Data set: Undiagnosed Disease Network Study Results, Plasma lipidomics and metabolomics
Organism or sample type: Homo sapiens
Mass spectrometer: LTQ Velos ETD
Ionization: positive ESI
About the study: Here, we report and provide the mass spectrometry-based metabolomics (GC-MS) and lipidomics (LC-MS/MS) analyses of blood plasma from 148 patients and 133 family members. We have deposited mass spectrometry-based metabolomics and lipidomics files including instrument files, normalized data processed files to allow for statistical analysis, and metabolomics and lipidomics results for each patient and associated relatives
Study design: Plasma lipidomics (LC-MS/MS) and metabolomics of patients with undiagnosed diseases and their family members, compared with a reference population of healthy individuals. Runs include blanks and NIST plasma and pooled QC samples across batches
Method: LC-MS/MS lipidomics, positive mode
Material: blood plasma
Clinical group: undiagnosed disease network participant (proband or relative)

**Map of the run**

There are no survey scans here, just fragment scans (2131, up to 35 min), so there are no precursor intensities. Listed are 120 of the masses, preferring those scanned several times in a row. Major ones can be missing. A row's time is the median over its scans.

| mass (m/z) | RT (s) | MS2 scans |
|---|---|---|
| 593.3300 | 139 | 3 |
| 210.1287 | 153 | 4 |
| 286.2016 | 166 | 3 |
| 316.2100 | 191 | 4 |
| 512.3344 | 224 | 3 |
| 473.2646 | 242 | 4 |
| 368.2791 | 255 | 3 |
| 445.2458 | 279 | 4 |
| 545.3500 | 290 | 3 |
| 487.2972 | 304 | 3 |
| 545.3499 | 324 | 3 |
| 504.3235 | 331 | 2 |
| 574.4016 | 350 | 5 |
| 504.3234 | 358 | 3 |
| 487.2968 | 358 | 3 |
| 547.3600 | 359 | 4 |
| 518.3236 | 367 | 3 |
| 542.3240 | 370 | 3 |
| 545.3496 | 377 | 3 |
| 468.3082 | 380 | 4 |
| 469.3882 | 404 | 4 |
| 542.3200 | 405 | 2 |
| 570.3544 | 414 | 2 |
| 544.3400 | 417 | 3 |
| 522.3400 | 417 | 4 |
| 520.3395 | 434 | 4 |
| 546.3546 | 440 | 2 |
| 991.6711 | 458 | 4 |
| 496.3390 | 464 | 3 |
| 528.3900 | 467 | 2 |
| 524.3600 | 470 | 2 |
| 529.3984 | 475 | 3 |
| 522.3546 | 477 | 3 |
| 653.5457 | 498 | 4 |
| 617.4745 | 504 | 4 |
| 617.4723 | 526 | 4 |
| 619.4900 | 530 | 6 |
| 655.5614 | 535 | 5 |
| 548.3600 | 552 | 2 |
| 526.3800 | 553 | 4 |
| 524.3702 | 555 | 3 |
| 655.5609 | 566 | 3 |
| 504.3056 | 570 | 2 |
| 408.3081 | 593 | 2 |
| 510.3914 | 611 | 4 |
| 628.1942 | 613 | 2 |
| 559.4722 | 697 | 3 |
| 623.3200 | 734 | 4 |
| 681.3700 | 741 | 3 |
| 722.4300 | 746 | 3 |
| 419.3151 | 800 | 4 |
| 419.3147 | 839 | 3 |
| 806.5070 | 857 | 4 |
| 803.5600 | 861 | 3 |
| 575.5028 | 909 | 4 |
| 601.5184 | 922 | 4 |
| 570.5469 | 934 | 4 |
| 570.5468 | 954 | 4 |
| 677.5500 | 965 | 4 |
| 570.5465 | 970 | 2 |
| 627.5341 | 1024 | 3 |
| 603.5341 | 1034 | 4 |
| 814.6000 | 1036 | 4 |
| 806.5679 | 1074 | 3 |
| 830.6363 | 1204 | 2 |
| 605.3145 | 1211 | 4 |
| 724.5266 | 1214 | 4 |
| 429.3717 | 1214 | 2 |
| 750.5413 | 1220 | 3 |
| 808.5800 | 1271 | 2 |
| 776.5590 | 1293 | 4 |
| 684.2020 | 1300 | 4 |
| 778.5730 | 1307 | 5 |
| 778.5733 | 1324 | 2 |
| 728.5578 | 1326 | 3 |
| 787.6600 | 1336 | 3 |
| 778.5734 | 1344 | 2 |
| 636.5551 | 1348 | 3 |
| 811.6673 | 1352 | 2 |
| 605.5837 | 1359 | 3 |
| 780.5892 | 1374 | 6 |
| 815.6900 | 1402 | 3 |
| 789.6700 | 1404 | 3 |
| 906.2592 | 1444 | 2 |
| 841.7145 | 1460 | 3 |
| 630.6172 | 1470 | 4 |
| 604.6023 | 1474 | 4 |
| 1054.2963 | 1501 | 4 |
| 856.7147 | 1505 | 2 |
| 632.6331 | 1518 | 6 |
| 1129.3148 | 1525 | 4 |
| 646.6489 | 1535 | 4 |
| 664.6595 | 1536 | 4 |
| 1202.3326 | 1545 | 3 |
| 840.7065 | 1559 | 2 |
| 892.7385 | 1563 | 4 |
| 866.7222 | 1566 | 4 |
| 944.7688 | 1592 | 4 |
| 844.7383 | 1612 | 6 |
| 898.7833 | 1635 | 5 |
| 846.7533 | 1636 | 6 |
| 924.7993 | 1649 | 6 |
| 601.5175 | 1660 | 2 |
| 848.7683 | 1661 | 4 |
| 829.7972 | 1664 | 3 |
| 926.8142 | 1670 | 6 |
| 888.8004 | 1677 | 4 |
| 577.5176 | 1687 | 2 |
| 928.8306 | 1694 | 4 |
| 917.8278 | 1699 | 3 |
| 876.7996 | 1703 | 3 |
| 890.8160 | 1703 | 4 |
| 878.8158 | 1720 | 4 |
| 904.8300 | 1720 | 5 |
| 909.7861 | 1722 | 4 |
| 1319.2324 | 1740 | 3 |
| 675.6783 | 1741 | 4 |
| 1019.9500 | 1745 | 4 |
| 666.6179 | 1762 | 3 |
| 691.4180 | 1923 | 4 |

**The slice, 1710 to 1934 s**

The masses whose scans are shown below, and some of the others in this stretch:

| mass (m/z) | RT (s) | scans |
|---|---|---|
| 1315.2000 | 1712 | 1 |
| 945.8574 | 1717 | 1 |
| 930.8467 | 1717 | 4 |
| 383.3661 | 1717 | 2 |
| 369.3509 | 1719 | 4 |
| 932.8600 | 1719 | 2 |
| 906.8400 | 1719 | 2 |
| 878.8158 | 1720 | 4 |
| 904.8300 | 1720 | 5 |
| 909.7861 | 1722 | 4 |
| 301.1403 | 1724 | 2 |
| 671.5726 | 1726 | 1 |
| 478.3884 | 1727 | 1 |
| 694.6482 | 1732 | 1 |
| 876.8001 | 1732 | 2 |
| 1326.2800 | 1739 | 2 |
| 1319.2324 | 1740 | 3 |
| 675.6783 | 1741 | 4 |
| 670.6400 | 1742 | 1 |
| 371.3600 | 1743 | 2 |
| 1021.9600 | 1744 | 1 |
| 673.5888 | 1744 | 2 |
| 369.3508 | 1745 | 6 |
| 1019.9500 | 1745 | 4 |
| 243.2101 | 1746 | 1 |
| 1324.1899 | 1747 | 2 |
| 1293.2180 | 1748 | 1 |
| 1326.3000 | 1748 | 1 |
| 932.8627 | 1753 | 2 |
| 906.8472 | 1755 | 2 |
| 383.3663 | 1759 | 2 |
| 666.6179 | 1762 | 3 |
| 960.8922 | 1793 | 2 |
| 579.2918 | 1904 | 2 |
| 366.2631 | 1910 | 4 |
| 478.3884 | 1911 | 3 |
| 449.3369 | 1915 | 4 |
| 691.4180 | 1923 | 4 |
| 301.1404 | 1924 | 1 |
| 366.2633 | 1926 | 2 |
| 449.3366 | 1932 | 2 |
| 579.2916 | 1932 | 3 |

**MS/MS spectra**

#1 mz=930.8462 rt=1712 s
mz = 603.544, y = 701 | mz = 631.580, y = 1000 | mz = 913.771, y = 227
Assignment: Tentative composition C59H112NO6+.

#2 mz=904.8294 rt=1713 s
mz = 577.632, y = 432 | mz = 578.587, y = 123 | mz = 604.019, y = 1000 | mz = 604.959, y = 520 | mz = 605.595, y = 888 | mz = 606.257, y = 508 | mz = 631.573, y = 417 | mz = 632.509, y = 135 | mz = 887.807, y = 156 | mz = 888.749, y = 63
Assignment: Composition C57H110NO6+; not identified further. This scan alone may not settle the call. Much of the strong signal is not assigned to this ion.

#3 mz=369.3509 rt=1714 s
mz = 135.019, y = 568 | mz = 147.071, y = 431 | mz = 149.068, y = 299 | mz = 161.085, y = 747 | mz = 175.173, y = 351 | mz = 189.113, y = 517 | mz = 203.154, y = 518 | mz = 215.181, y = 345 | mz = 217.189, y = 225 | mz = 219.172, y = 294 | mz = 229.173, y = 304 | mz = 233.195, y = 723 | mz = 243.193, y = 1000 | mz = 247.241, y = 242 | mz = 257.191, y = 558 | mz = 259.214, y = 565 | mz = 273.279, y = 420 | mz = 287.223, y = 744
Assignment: Composition C27H45+; not identified further. This scan alone may not settle the call. Much of the strong signal is not assigned to this ion.

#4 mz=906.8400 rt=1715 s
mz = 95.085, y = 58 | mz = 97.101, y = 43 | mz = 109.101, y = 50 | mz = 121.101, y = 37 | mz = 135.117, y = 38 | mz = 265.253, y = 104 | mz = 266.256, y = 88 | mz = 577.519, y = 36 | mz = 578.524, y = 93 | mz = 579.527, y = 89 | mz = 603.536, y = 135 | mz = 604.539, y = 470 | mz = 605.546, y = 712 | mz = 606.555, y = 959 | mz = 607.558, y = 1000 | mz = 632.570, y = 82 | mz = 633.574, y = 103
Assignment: Composition C57H110NO6+; not identified further. What was isolated is the M+2 isotope of that ion.

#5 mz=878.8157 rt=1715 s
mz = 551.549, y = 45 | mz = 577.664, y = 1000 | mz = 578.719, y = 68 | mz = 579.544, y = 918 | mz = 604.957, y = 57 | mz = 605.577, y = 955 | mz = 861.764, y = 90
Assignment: Tentative composition C55H108NO6+.

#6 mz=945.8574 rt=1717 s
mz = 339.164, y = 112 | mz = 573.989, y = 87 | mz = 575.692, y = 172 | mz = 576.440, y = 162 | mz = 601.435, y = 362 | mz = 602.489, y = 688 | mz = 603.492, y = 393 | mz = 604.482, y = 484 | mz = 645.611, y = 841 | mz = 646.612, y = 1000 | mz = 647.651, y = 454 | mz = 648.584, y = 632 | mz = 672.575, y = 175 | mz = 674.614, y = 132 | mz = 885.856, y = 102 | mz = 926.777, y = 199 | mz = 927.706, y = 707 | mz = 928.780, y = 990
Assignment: Tentative composition C59H113N2O6+. Another ion of the same compound would help confirm this.

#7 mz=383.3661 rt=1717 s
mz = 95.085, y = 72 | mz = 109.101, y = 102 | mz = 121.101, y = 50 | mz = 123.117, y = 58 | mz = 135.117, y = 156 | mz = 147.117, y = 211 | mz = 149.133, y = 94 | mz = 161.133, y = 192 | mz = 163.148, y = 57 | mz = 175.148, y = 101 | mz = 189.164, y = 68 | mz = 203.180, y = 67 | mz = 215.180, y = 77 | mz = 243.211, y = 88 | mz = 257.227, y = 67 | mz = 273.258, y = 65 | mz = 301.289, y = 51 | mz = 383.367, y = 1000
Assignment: Composition C28H47+; not identified further. Likely class: Steroids and steroid derivatives.
Peaks:
95.085 C7H11+
109.101 C8H13+
121.101 C9H13+
123.117 C9H15+
135.117 C10H15+
147.117 C11H15+
149.133 C11H17+
161.133 C12H17+
163.148 C12H19+
175.148 C13H19+
189.164 C14H21+
203.180 C15H23+
215.180 C16H23+
243.211 C18H27+
257.227 C19H29+
273.258 C20H33+
301.289 C22H37+ (C6H10 lost)
383.367 C28H47+ (precursor)

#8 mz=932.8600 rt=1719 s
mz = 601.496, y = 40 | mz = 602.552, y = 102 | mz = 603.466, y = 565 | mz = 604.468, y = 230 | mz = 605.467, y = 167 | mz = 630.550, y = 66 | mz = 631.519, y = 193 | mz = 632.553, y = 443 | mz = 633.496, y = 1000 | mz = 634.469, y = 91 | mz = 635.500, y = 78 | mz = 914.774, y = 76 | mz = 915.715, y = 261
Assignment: Tentative composition C59H114NO6+. This scan alone may not settle the call. Much of the strong signal is not assigned to this ion.

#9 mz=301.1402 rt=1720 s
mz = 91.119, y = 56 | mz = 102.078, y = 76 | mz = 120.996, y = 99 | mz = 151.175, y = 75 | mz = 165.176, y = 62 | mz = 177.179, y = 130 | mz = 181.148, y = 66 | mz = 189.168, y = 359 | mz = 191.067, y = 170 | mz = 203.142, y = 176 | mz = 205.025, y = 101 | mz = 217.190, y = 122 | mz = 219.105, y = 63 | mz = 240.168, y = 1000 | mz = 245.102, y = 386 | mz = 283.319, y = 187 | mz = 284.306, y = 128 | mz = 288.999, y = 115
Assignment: Composition C16H22NaO4+; not identified further. This scan alone may not settle the call. Much of the strong signal is not assigned to this ion.

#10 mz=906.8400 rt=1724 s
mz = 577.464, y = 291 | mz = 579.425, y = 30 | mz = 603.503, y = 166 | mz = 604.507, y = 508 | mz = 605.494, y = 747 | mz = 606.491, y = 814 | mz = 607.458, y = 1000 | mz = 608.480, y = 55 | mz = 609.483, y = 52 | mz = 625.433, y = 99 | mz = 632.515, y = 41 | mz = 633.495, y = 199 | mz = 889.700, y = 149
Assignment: Tentative composition C57H110NO6+. What was isolated is the M+2 isotope of that ion.

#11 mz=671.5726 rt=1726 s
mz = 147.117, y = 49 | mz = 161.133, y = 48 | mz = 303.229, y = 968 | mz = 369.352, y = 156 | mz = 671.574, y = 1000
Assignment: A weak lead: CE 18:2, C45H76O2, [M+Na]+.
Peaks:
147.117 C11H15+
161.133 C12H17+
303.229 C18H32NaO2+
369.352 C27H45+
671.574 C45H76NaO2+ (precursor)

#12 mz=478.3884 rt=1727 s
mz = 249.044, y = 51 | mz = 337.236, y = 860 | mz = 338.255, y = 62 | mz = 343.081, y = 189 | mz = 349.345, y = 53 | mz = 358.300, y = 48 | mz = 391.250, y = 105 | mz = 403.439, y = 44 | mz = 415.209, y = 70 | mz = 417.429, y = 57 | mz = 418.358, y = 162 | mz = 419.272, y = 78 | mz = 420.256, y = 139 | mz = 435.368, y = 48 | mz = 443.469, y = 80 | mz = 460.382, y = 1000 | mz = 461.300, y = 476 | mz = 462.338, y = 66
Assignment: Tentative composition C29H52NO4+.

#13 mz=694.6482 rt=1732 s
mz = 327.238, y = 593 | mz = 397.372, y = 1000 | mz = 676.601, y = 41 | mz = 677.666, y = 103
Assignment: Tentative composition C47H84NO2+. This scan alone may not settle the call.

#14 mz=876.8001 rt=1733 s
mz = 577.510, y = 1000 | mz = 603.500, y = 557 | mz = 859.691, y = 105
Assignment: Composition C55H106NO6+; not identified further. This scan alone may not settle the call.

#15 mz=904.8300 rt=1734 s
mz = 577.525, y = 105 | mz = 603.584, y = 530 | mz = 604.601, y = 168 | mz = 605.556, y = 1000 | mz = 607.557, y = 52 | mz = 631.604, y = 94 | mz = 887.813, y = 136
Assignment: Composition C57H110NO6+; not identified further.

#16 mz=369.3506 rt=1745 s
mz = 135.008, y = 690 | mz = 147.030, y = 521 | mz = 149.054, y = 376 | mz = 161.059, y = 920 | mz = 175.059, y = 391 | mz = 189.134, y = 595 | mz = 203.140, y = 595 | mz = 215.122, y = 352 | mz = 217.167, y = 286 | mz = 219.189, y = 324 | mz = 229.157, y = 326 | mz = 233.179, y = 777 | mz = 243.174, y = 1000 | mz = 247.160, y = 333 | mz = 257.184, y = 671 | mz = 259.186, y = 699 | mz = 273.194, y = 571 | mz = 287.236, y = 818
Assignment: Tentative composition C27H45+. This scan alone may not settle the call. Much of the strong signal is not assigned to this ion.

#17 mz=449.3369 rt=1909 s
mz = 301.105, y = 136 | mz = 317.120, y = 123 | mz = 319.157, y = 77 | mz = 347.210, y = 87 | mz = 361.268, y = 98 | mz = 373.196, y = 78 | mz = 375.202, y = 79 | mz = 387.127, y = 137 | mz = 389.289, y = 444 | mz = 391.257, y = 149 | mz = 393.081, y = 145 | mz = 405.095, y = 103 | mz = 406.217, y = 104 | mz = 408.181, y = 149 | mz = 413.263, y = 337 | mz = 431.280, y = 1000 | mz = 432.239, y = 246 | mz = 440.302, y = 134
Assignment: Tentative composition C26H45N2O4+. This scan alone may not settle the call. Much of the strong signal is not assigned to this ion.

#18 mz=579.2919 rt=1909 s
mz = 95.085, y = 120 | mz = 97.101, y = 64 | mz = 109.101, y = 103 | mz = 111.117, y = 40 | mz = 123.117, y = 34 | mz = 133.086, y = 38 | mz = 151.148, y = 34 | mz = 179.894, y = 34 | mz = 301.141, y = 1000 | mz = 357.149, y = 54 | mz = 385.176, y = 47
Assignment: Tentative composition C32H44NaO8+.
Peaks:
95.085 C7H11+
97.101 C7H13+
109.101 C8H13+
111.117 C8H15+
301.141 C16H22NaO4+

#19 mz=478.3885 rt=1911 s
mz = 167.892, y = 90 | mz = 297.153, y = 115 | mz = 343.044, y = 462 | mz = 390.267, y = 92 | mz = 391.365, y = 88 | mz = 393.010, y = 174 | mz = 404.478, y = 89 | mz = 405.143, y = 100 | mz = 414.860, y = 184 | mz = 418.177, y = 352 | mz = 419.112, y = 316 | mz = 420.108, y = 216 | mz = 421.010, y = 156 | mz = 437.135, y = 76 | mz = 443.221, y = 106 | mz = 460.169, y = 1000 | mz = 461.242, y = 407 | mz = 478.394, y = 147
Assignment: Tentative composition C29H52NO4+. This scan alone may not settle the call. Much of the strong signal is not assigned to this ion.

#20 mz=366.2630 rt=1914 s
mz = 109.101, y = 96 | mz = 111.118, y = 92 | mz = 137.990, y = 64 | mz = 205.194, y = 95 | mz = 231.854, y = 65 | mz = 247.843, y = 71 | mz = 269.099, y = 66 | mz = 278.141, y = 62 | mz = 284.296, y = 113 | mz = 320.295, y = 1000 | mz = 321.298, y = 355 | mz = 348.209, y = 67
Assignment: Tentative composition C21H36NO4+. This scan alone may not settle the call.

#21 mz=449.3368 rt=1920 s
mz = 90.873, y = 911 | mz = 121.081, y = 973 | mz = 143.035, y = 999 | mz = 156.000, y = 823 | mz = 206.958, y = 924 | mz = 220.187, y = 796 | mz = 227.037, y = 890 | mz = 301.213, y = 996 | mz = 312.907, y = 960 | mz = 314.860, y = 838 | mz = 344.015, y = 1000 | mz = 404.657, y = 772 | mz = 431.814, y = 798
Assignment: Tentative composition C26H45N2O4+. This scan alone may not settle the call.

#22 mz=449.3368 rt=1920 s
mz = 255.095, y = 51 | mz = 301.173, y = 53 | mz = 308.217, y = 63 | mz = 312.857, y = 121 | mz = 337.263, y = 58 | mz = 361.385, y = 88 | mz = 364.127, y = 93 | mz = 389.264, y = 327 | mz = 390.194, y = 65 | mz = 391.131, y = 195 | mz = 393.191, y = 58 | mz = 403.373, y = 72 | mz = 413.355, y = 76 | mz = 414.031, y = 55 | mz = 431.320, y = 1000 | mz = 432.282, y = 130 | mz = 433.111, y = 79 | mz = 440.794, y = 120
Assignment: Tentative composition C26H45N2O4+.

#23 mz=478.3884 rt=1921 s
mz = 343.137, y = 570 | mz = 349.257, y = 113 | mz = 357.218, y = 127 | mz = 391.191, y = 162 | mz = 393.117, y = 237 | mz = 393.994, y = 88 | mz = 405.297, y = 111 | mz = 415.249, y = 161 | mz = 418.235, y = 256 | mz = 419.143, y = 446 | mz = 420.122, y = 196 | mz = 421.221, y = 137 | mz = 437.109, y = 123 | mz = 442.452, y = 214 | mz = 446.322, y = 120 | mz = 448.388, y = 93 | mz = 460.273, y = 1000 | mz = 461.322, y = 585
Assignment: Tentative composition C29H52NO4+. This scan alone may not settle the call. Much of the strong signal is not assigned to this ion.

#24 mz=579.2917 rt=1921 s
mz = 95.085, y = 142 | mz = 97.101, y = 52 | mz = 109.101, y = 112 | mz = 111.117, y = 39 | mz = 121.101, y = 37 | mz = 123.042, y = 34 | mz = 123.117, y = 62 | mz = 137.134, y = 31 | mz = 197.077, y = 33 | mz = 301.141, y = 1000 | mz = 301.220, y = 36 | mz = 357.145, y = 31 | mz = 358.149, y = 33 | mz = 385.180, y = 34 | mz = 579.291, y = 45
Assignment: Tentative composition C32H44NaO8+.
Peaks:
95.085 C7H11+
97.101 C7H13+
109.101 C8H13+
123.117 C9H15+
301.141 C16H22NaO4+
579.291 C32H44NaO8+ (precursor)

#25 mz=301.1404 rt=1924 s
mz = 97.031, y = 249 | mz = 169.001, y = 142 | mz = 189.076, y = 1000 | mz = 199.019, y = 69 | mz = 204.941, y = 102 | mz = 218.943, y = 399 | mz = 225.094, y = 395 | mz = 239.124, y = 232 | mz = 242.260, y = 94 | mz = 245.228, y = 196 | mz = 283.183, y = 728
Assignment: Tentative composition C16H22NaO4+. This scan alone may not settle the call. Much of the strong signal is not assigned to this ion.

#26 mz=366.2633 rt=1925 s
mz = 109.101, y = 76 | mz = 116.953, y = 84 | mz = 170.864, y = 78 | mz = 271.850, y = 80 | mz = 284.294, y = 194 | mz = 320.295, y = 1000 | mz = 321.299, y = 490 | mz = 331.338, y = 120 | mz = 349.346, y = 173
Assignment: Tentative composition C21H36NO4+. This scan alone may not settle the call.

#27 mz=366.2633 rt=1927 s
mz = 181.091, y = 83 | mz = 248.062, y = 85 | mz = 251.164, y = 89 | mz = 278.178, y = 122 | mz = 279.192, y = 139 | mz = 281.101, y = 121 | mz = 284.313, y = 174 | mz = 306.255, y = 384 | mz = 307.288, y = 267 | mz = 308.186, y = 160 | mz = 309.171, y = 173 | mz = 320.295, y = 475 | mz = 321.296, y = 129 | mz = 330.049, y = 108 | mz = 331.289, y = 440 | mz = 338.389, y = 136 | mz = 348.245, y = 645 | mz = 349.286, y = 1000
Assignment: Tentative composition C21H36NO4+. Much of the strong signal is not assigned to this ion.

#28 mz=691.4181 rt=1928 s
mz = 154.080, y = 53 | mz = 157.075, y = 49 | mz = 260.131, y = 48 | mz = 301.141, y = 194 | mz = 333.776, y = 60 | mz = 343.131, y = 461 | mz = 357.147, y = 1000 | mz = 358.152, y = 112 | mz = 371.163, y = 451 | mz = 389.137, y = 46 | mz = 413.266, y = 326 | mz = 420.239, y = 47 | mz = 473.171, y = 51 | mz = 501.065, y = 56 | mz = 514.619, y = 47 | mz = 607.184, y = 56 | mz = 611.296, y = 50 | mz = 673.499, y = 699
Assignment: Tentative composition C40H60NaO8+. This scan alone may not settle the call.
Peaks:
301.141 C16H22NaO4+
343.131 C21H20NaO3+
357.147 C22H22NaO3+
371.163 C23H24NaO3+
389.137 C22H22NaO5+
413.266 C24H38NaO4+

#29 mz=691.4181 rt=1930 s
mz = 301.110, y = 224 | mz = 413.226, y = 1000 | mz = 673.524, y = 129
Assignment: Tentative composition C40H60NaO8+. This scan alone may not settle the call.

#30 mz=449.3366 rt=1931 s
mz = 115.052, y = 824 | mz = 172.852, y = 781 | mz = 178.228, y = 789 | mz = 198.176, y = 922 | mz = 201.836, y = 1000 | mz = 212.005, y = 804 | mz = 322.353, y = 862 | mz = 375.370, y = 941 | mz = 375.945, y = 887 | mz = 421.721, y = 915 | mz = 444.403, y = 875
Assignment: Tentative composition C26H45N2O4+. This scan alone may not settle the call.

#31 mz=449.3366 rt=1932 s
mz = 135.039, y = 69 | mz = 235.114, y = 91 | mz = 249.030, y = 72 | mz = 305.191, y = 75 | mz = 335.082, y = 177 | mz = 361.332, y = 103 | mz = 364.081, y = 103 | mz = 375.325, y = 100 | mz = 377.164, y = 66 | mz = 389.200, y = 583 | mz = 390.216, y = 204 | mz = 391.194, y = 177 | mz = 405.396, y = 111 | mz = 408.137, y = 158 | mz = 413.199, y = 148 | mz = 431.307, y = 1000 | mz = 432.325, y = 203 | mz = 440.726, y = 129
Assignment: Tentative composition C26H45N2O4+. This scan alone may not settle the call. Much of the strong signal is not assigned to this ion.

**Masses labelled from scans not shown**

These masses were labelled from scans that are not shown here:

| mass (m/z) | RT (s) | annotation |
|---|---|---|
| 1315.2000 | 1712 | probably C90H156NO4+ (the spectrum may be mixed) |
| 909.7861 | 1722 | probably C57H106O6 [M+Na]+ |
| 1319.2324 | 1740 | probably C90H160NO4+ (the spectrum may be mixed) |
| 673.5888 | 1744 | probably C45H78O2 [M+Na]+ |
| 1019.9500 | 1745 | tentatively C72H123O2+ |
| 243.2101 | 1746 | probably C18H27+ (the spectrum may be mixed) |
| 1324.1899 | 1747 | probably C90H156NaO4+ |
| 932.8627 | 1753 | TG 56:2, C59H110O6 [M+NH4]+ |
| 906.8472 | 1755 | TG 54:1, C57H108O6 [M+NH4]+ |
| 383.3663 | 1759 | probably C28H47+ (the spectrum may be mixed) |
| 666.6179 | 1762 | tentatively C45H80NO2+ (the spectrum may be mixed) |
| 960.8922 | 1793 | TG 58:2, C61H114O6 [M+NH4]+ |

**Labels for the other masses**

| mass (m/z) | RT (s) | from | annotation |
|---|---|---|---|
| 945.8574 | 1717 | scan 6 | tentatively C59H113N2O6+ |
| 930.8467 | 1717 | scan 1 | tentatively C59H112NO6+ |
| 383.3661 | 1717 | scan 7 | C28H47+ |
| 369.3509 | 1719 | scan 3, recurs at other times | probably C27H45+ (the spectrum may be mixed) (perhaps background, or a peak's tail) |
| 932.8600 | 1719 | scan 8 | tentatively C59H114NO6+ (the spectrum may be mixed) |
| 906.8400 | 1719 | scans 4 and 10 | perhaps an isotope peak of C57H110NO6+ |
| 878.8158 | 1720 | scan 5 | tentatively C55H108NO6+ |
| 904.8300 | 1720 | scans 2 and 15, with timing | probably [M+NH4]+ of the molecule that gives 909.7861 (C57H106O6) |
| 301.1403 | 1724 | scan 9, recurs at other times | probably C16H22NaO4+ (the spectrum may be mixed) (perhaps background, or a peak's tail) |
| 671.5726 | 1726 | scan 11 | tentatively CE 18:2, C45H76O2 [M+Na]+ |
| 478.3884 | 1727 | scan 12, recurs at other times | tentatively C29H52NO4+ (perhaps background, or a peak's tail) |
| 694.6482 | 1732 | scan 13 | tentatively C47H84NO2+ |
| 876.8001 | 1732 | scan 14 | probably C55H106NO6+ |
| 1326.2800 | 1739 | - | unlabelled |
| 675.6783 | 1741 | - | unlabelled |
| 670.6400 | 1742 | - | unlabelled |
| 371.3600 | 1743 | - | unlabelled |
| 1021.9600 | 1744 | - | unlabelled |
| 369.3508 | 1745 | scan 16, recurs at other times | tentatively C27H45+ (the spectrum may be mixed) (perhaps background, or a peak's tail) |
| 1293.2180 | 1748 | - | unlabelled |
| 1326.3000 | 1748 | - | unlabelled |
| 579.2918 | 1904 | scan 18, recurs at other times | tentatively C32H44NaO8+ (perhaps background, or a peak's tail) |
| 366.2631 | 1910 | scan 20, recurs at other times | tentatively C21H36NO4+ (perhaps background, or a peak's tail) |
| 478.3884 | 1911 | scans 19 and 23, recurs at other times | tentatively C29H52NO4+ (the spectrum may be mixed) (perhaps background, or a peak's tail) |
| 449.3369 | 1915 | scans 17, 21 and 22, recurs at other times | tentatively C26H45N2O4+ (the spectrum may be mixed) (perhaps background, or a peak's tail) |
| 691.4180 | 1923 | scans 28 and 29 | tentatively C40H60NaO8+ |
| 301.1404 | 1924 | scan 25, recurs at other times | tentatively C16H22NaO4+ (the spectrum may be mixed) (perhaps background, or a peak's tail) |
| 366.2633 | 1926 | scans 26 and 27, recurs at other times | tentatively C21H36NO4+ (perhaps background, or a peak's tail) |
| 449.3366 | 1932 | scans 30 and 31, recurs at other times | tentatively C26H45N2O4+ (perhaps background, or a peak's tail) |
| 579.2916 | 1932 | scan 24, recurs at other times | tentatively C32H44NaO8+ (perhaps background, or a peak's tail) |

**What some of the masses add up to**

- At 1722 s, 2 masses probably come from one molecule, C57H106O6: 909.7861 [M+Na]+ and 904.8300 [M+NH4]+.